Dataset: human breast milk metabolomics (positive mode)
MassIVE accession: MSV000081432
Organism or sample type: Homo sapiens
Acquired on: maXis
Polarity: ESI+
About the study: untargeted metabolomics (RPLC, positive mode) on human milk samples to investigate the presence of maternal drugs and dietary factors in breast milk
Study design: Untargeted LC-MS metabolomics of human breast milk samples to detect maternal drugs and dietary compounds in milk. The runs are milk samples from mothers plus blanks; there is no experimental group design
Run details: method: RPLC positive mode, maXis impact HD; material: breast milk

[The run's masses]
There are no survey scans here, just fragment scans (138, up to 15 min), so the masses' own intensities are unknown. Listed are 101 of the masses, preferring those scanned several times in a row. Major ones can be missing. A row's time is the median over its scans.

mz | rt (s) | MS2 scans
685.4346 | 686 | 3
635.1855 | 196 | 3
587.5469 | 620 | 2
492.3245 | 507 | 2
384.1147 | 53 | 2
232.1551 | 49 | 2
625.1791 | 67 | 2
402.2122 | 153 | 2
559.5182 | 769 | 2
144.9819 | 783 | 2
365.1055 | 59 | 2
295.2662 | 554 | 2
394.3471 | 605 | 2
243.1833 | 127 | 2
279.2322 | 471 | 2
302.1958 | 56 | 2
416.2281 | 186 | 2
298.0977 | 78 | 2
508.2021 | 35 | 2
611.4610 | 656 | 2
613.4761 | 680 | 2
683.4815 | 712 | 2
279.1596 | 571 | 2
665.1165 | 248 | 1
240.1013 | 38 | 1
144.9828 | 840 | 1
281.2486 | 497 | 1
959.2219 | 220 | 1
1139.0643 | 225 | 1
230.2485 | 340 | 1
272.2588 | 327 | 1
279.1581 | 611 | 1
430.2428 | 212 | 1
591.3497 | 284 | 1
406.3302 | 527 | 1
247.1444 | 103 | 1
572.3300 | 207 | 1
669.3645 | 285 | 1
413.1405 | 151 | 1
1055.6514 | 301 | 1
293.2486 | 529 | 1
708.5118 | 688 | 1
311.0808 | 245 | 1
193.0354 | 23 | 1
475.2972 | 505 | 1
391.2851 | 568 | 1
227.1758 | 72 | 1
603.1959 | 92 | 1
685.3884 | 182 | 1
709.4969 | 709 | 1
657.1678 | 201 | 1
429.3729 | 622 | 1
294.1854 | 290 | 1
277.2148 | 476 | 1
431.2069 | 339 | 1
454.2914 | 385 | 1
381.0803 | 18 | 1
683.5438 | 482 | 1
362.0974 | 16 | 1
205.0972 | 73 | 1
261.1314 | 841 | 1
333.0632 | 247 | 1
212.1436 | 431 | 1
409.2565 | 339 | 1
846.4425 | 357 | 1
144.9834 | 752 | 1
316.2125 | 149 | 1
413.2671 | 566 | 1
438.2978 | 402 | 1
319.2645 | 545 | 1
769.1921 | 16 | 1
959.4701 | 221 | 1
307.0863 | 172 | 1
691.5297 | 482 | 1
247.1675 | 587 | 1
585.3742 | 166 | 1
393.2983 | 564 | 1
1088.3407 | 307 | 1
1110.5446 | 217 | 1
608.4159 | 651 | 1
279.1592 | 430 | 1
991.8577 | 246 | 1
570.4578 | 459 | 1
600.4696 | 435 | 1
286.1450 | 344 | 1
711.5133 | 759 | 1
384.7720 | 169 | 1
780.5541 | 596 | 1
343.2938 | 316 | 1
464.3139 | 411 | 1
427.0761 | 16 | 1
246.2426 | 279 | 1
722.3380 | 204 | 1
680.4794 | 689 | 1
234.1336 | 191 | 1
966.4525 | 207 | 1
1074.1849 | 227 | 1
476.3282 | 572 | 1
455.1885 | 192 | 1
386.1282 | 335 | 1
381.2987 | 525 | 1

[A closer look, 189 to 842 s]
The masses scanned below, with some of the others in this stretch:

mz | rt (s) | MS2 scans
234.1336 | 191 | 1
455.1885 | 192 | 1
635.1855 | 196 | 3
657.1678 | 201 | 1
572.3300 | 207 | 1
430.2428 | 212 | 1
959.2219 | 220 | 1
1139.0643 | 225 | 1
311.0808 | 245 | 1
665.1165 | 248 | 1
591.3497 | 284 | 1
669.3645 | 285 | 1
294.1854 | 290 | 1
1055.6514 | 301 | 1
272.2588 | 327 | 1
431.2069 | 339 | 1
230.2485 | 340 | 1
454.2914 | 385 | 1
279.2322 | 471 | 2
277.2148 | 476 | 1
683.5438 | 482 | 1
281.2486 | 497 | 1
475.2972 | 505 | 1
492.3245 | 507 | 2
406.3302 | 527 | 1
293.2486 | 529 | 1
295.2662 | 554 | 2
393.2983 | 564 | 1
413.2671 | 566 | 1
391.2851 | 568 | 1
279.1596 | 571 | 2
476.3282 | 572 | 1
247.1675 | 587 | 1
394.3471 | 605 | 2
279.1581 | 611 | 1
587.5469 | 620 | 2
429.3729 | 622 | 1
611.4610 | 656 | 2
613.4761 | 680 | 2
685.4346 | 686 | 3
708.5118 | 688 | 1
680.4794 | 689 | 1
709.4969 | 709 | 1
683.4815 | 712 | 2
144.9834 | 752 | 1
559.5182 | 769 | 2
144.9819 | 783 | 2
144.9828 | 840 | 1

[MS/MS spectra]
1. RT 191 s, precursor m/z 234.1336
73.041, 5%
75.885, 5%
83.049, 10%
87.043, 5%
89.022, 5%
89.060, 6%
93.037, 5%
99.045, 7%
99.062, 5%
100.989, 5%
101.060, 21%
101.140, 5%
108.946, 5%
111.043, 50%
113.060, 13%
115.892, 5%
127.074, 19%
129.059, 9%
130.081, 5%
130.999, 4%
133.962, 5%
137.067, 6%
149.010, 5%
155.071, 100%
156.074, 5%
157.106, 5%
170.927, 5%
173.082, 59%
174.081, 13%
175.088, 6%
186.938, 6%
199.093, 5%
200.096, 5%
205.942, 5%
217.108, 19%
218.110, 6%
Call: Tentatively Lactone G (AA-DEG), O=C1CCCCC(=O)OCCOCCO1 (C10H16O5, [M+NH4]+).
Ranked candidates for C10H16O5 [M+NH4]+:
  Lactone G (AA-DEG), O=C1CCCCC(=O)OCCOCCO1 (0.66)
  6-O-ethenyl 1-O-(2-hydroxyethyl) hexanedioate, C=COC(=O)CCCCC(=O)OCCO (0.07)
  6-(2-ethenoxyethoxy)-6-oxohexanoic acid, C=COCCOC(=O)CCCCC(=O)O (0.04)
  8-(2-hydroxyethoxy)-1,4-dioxaspiro[4.5]decan-6-one, O=C1CC(OCCO)CCC12OCCO2 (0.03)
  something else (0.20)
Peak assignments:
  83.049 C5H7O+
  89.022 C3H5O3+
  89.060 C4H9O2+
  99.045 C5H7O2+
  100.989 C3HO4+
  101.060 C5H9O2+
  111.043 C6H7O2+
  113.060 C6H9O2+
  155.071 C8H11O3+
  173.082 C8H13O4+
  217.108 C10H17O5+

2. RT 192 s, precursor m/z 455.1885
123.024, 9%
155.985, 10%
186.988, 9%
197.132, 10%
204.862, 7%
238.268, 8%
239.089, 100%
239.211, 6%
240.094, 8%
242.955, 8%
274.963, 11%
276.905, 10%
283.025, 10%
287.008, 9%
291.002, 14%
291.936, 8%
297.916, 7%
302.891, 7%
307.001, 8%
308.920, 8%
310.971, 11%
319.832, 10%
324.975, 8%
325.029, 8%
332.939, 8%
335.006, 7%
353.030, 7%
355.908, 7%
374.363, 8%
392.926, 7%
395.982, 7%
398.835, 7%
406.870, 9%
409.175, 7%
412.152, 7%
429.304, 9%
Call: Comes out with scan 1, and together they fit one molecule, C10H16O5, as [M+NH4]+ there and [2M+Na]+ here. Tentatively Lactone G (AA-DEG), O=C1CCCCC(=O)OCCOCCO1 (C10H16O5, [2M+Na]+). Another ion of the same compound would help confirm this.
Peak assignments:
  239.089 C10H16NaO5+

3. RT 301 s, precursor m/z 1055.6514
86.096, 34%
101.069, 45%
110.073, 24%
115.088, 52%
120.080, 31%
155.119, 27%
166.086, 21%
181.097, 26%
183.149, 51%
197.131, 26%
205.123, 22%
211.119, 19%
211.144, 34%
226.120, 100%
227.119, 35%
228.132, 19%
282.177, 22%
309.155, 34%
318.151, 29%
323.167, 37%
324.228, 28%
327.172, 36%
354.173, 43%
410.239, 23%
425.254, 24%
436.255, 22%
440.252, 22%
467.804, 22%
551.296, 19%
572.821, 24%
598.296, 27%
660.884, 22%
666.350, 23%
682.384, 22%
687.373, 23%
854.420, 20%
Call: Small ions: 115.088 C5H11N2O+, 101.069 C4H9N2O+, 86.096 C5H12N+.

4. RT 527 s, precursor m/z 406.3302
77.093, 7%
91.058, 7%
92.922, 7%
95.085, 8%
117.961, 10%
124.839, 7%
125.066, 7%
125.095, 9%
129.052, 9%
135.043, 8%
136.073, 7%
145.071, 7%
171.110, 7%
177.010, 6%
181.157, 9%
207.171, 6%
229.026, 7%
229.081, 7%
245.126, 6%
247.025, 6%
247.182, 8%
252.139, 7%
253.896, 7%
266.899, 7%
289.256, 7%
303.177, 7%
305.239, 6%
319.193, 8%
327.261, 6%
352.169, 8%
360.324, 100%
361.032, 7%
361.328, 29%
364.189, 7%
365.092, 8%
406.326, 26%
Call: Tentative composition C25H44NO3+. A better scan would help confirm this.
Ranked candidates for C25H43NO3 [M+H]+:
  Minaxolone, CCOC1CC2(C)C(CCC3C4CCC(C(C)=O)C4(C)CC(N(C)C)C32)CC1O (0.08)
  2-amino-3-(4-hexadecoxyphenyl)propanoic acid, CCCCCCCCCCCCCCCCOc1ccc(CC(N)C(=O)O)cc1 (0.07)
  something else (0.85)
Peak assignments:
  95.085 C7H11+
  125.095 C8H13O+
  135.043 C8H7O2+
  181.157 C12H21O+
  360.324 C24H42NO+

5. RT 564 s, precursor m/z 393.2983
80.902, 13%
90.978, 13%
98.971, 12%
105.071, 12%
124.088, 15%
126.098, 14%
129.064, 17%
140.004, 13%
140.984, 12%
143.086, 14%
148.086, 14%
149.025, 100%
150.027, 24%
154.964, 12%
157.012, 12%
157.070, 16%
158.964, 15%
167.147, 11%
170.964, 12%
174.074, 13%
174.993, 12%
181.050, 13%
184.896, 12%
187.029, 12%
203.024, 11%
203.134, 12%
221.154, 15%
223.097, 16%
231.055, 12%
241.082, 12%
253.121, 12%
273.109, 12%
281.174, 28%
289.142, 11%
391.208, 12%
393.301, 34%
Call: Tentative composition C22H42NaO4+. The call may need more than this one scan. Some main peaks are unassigned, so the spectrum may be mixed.

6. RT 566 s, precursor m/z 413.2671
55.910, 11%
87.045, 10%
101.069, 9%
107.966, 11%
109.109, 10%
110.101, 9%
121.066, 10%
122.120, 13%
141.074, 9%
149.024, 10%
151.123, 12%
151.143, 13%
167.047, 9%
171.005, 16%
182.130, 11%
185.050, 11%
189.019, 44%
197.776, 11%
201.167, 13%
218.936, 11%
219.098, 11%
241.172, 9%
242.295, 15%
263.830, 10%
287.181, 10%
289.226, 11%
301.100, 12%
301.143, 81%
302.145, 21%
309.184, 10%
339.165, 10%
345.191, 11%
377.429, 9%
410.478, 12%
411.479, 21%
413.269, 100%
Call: [M+Na]+ of C24H38O4; a weak lead is Diisooctyl phthalate, CC(C)CCCCCOC(=O)c1ccccc1C(=O)OCCCCCC(C)C or something close to it.

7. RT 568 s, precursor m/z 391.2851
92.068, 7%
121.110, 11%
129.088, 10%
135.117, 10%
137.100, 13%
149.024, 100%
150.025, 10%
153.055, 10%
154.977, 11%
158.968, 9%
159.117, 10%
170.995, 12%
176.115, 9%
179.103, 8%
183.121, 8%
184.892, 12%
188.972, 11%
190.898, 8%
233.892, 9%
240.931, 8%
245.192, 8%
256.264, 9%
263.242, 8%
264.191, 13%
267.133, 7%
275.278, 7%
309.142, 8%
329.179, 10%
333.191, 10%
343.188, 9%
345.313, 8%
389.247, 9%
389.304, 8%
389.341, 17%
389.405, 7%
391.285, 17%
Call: Comes out with scan 6, and together they fit one molecule, C24H38O4, as [M+Na]+ there and [M+H]+ here. The ion is then C24H39O4+.

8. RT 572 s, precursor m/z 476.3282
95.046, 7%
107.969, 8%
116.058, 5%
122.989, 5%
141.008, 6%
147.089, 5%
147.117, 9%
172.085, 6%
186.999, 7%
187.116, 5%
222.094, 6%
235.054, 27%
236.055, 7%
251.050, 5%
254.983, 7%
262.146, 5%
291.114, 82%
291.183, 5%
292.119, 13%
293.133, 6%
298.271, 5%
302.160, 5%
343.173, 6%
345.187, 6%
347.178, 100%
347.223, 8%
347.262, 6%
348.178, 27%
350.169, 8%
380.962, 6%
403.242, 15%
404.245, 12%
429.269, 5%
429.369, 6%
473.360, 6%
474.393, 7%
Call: Tentatively bis(2,4-ditert-butylphenyl) hydrogen phosphite, CC(C)(C)c1ccc(OP(O)Oc2ccc(C(C)(C)C)cc2C(C)(C)C)c(C(C)(C)C)c1 (C28H43O3P, [M+NH4]+). Class: Benzene and substituted derivatives.
Ranked candidates for C28H43O3P [M+NH4]+:
  bis(2,4-ditert-butylphenyl) hydrogen phosphite, CC(C)(C)c1ccc(OP(O)Oc2ccc(C(C)(C)C)cc2C(C)(C)C)c(C(C)(C)C)c1 (0.53)
  something else (0.47)
Peak assignments:
  147.117 C11H15+
  291.114 C16H20O3P+
  293.133 C16H22O3P+
  347.178 C20H28O3P+
  403.242 C24H36O3P+

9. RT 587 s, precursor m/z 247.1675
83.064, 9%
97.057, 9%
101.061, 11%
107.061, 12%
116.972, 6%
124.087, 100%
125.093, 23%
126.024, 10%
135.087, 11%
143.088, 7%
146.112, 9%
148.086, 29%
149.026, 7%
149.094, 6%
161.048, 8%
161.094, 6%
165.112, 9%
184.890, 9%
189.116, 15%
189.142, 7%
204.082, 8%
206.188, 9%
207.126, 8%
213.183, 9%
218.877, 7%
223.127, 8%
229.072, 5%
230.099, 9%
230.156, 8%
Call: Tentative composition C12H19N6+. A better scan would help confirm this.
Peak assignments:
  107.061 C6H7N2+
  124.087 C6H10N3+
  148.086 C8H10N3+

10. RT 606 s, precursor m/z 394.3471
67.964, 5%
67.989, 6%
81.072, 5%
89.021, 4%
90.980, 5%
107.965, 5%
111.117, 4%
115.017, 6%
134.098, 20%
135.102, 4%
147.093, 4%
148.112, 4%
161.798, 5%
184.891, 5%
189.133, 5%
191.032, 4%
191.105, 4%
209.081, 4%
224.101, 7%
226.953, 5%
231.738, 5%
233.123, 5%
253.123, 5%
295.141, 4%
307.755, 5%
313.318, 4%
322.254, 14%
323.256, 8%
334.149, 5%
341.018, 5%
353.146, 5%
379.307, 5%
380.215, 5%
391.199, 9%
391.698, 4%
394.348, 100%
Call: [M+H]+ of C28H43N, probably DODPA, CC(C)(C)CC(C)(C)c1ccc(Nc2ccc(C(C)(C)CC(C)(C)C)cc2)cc1.

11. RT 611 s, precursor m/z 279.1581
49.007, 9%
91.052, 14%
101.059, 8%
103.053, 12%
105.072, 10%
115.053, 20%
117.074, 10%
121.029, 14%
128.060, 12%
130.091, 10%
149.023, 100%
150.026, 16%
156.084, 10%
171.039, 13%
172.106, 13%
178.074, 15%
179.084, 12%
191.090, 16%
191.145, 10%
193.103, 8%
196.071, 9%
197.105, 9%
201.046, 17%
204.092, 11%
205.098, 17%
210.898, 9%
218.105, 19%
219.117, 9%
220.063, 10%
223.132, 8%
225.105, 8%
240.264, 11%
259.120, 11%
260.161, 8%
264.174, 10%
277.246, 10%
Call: Tentative composition C16H23O4+. Some main peaks are unassigned, so the spectrum may be mixed.

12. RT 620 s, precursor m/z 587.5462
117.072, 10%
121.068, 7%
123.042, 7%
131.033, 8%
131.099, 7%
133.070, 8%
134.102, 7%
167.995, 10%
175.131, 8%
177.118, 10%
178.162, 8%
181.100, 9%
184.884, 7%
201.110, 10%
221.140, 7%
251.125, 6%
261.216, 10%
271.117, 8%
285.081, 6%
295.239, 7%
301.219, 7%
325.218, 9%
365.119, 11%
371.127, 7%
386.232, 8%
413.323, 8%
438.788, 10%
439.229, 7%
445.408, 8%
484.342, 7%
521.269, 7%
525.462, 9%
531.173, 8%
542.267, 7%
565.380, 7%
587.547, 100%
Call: The ion is C36H72N2NaO2+. Another ion of the same compound would help confirm this.

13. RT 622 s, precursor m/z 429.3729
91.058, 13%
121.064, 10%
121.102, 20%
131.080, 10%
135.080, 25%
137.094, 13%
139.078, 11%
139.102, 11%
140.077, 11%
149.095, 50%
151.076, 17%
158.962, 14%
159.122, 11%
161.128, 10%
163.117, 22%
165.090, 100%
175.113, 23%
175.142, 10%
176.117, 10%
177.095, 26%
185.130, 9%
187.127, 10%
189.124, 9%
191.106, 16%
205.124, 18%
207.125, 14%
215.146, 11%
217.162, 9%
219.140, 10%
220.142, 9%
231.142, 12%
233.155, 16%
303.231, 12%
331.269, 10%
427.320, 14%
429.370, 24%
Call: Tentative composition C29H49O2+.
Peak assignments:
  121.064 C8H9O+
  121.102 C9H13+
  135.080 C9H11O+
  149.095 C10H13O+
  151.076 C9H11O2+
  165.090 C10H13O2+
  175.113 C12H15O+
  191.106 C12H15O2+
  205.124 C13H17O2+
  215.146 C15H19O+
  219.140 C14H19O2+
  233.155 C15H21O2+
  303.231 C20H31O2+
  429.370 precursor

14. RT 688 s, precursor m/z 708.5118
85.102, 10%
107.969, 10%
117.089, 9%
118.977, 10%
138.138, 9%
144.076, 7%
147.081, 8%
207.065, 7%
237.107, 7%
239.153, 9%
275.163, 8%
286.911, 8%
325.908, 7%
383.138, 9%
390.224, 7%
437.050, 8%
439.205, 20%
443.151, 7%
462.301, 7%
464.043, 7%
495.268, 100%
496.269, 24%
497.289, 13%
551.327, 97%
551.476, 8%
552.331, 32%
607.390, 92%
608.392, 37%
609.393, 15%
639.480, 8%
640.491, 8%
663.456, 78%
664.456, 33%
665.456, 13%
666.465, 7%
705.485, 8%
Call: Precursor loses C2H7N to 663.456. Small ions: 85.102 C6H13+.

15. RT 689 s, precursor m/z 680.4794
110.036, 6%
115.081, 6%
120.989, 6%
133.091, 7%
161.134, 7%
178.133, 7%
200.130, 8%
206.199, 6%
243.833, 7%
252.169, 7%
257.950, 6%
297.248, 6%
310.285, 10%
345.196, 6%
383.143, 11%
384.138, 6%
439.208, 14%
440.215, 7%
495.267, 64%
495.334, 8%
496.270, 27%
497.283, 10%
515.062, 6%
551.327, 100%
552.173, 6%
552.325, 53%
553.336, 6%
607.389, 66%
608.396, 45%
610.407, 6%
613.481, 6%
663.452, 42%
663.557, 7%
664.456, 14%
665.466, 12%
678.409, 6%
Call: Tentative composition C42H67NO4P+. Class: Organic phosphoric acids and derivatives.
Peak assignments:
  161.134 C12H17+
  383.143 C22H24O4P+
  384.138 C21H23NO4P+
  439.208 C26H32O4P+
  495.267 C30H40O4P+
  497.283 C30H42O4P+
  551.327 C34H48O4P+
  552.325 C33H47NO4P+
  607.389 C38H56O4P+
  610.407 C37H57NO4P+
  613.481 C39H66O3P+
  663.452 C42H64O4P+

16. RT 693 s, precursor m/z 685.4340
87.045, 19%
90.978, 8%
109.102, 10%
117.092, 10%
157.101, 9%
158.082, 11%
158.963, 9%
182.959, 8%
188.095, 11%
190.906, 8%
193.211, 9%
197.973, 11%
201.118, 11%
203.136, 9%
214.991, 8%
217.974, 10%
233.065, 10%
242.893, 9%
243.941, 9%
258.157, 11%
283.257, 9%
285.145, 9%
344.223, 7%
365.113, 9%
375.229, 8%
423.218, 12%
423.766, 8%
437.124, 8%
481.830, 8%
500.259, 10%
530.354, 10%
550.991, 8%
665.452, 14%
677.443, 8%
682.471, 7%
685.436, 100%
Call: Tentative composition C42H63NaO4P+. Another ion of the same compound would help confirm this.

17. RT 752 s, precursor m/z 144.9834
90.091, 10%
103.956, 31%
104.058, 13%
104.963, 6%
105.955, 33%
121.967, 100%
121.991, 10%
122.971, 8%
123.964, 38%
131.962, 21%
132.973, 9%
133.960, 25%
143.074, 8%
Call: Likely inorganic or metal-containing ion.

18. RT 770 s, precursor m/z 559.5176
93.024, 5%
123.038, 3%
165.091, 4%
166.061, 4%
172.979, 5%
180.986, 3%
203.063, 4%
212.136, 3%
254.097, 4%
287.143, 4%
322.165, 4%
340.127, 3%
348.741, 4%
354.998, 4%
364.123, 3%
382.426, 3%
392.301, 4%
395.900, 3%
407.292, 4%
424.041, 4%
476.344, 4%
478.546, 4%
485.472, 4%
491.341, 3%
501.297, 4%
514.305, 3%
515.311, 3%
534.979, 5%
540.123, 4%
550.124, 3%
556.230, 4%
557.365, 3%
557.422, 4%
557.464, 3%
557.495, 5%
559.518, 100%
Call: Tentative composition C34H68N2NaO2+. Another ion of the same compound would help confirm this.

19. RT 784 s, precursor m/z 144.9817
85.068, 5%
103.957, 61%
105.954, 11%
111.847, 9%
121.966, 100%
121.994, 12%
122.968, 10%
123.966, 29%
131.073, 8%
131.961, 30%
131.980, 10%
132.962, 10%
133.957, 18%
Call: Likely inorganic or metal-containing ion.

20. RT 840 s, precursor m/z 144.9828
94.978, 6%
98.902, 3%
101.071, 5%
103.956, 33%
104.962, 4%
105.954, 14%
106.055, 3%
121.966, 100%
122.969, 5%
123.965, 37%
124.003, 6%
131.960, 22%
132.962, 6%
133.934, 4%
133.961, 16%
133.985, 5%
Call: Likely inorganic or metal-containing ion.

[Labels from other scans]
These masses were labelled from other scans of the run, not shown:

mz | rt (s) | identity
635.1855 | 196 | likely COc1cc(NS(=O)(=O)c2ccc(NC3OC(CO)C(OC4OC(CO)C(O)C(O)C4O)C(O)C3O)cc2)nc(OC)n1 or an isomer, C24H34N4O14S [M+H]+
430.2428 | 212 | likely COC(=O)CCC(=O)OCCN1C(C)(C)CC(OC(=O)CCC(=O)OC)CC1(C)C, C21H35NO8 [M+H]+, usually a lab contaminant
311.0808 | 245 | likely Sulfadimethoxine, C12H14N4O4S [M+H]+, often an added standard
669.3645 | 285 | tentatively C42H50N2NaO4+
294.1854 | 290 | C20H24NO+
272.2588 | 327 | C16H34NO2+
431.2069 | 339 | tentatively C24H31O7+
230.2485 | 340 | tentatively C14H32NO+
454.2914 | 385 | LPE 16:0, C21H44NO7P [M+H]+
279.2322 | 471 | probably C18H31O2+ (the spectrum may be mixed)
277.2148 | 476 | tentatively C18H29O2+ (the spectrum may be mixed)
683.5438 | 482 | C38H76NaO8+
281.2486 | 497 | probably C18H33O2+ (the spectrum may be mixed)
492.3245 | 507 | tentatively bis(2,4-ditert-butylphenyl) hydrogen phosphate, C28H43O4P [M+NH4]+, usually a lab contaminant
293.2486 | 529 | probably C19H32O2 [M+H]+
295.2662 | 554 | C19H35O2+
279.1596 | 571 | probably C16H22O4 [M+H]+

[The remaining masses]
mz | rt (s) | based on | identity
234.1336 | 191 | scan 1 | tentatively Lactone G (AA-DEG), C10H16O5 [M+NH4]+, usually a lab contaminant
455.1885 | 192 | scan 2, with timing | probably [2M+Na]+ of the molecule that gives 234.1336 (tentatively Lactone G (AA-DEG)), usually a lab contaminant
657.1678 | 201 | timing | probably [M+Na]+ of the molecule that gives 635.1855 (C24H34N4O14S)
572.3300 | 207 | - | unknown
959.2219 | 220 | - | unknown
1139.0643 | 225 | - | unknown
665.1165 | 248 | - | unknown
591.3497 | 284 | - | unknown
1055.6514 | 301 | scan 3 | unknown
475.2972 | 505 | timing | probably [M+H]+ of the molecule that gives 492.3245 (C28H43O4P), usually a lab contaminant
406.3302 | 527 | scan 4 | tentatively C25H44NO3+
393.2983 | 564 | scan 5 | tentatively C22H42NaO4+ (the spectrum may be mixed)
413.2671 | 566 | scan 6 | tentatively Diisooctyl phthalate or an isomer, C24H38O4 [M+Na]+, usually a lab contaminant
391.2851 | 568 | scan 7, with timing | probably [M+H]+ of the molecule that gives 413.2671 (tentatively Diisooctyl phthalate or an isomer), usually a lab contaminant
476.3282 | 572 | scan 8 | tentatively bis(2,4-ditert-butylphenyl) hydrogen phosphite, C28H43O3P [M+NH4]+, usually a lab contaminant
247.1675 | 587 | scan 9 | tentatively C12H19N6+
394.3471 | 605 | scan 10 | likely DODPA, C28H43N [M+H]+, usually a lab contaminant
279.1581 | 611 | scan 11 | tentatively C16H23O4+ (the spectrum may be mixed)
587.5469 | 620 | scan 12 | probably C36H72N2NaO2+
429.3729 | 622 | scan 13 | tentatively C29H49O2+
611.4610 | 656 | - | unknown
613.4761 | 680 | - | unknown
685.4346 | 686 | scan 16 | tentatively C42H63NaO4P+
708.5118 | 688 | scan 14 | unknown
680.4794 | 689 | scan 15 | tentatively C42H67NO4P+
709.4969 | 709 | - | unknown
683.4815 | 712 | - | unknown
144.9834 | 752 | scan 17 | probably an inorganic or metal-containing ion
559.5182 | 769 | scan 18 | tentatively C34H68N2NaO2+
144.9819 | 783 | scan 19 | probably an inorganic or metal-containing ion
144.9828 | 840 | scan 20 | probably an inorganic or metal-containing ion

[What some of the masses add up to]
- At 191 s, 2 masses probably come from one molecule, tentatively Lactone G (AA-DEG) (C10H16O5), usually a lab contaminant: 234.1336 [M+NH4]+ and 455.1885 [2M+Na]+.
- At 196 s, 2 masses probably come from one molecule, likely COc1cc(NS(=O)(=O)c2ccc(NC3OC(CO)C(OC4OC(CO)C(O)C(O)C4O)C(O)C3O)cc2)nc(OC)n1 or an isomer (C24H34N4O14S): 635.1855 [M+H]+ and 657.1678 [M+Na]+.
- At 507 s, 2 masses probably come from one molecule, tentatively bis(2,4-ditert-butylphenyl) hydrogen phosphate (C28H43O4P), usually a lab contaminant: 492.3245 [M+NH4]+ and 475.2972 [M+H]+.
- At 566 s, 2 masses probably come from one molecule, tentatively Diisooctyl phthalate or an isomer (C24H38O4), usually a lab contaminant: 413.2671 [M+Na]+ and 391.2851 [M+H]+.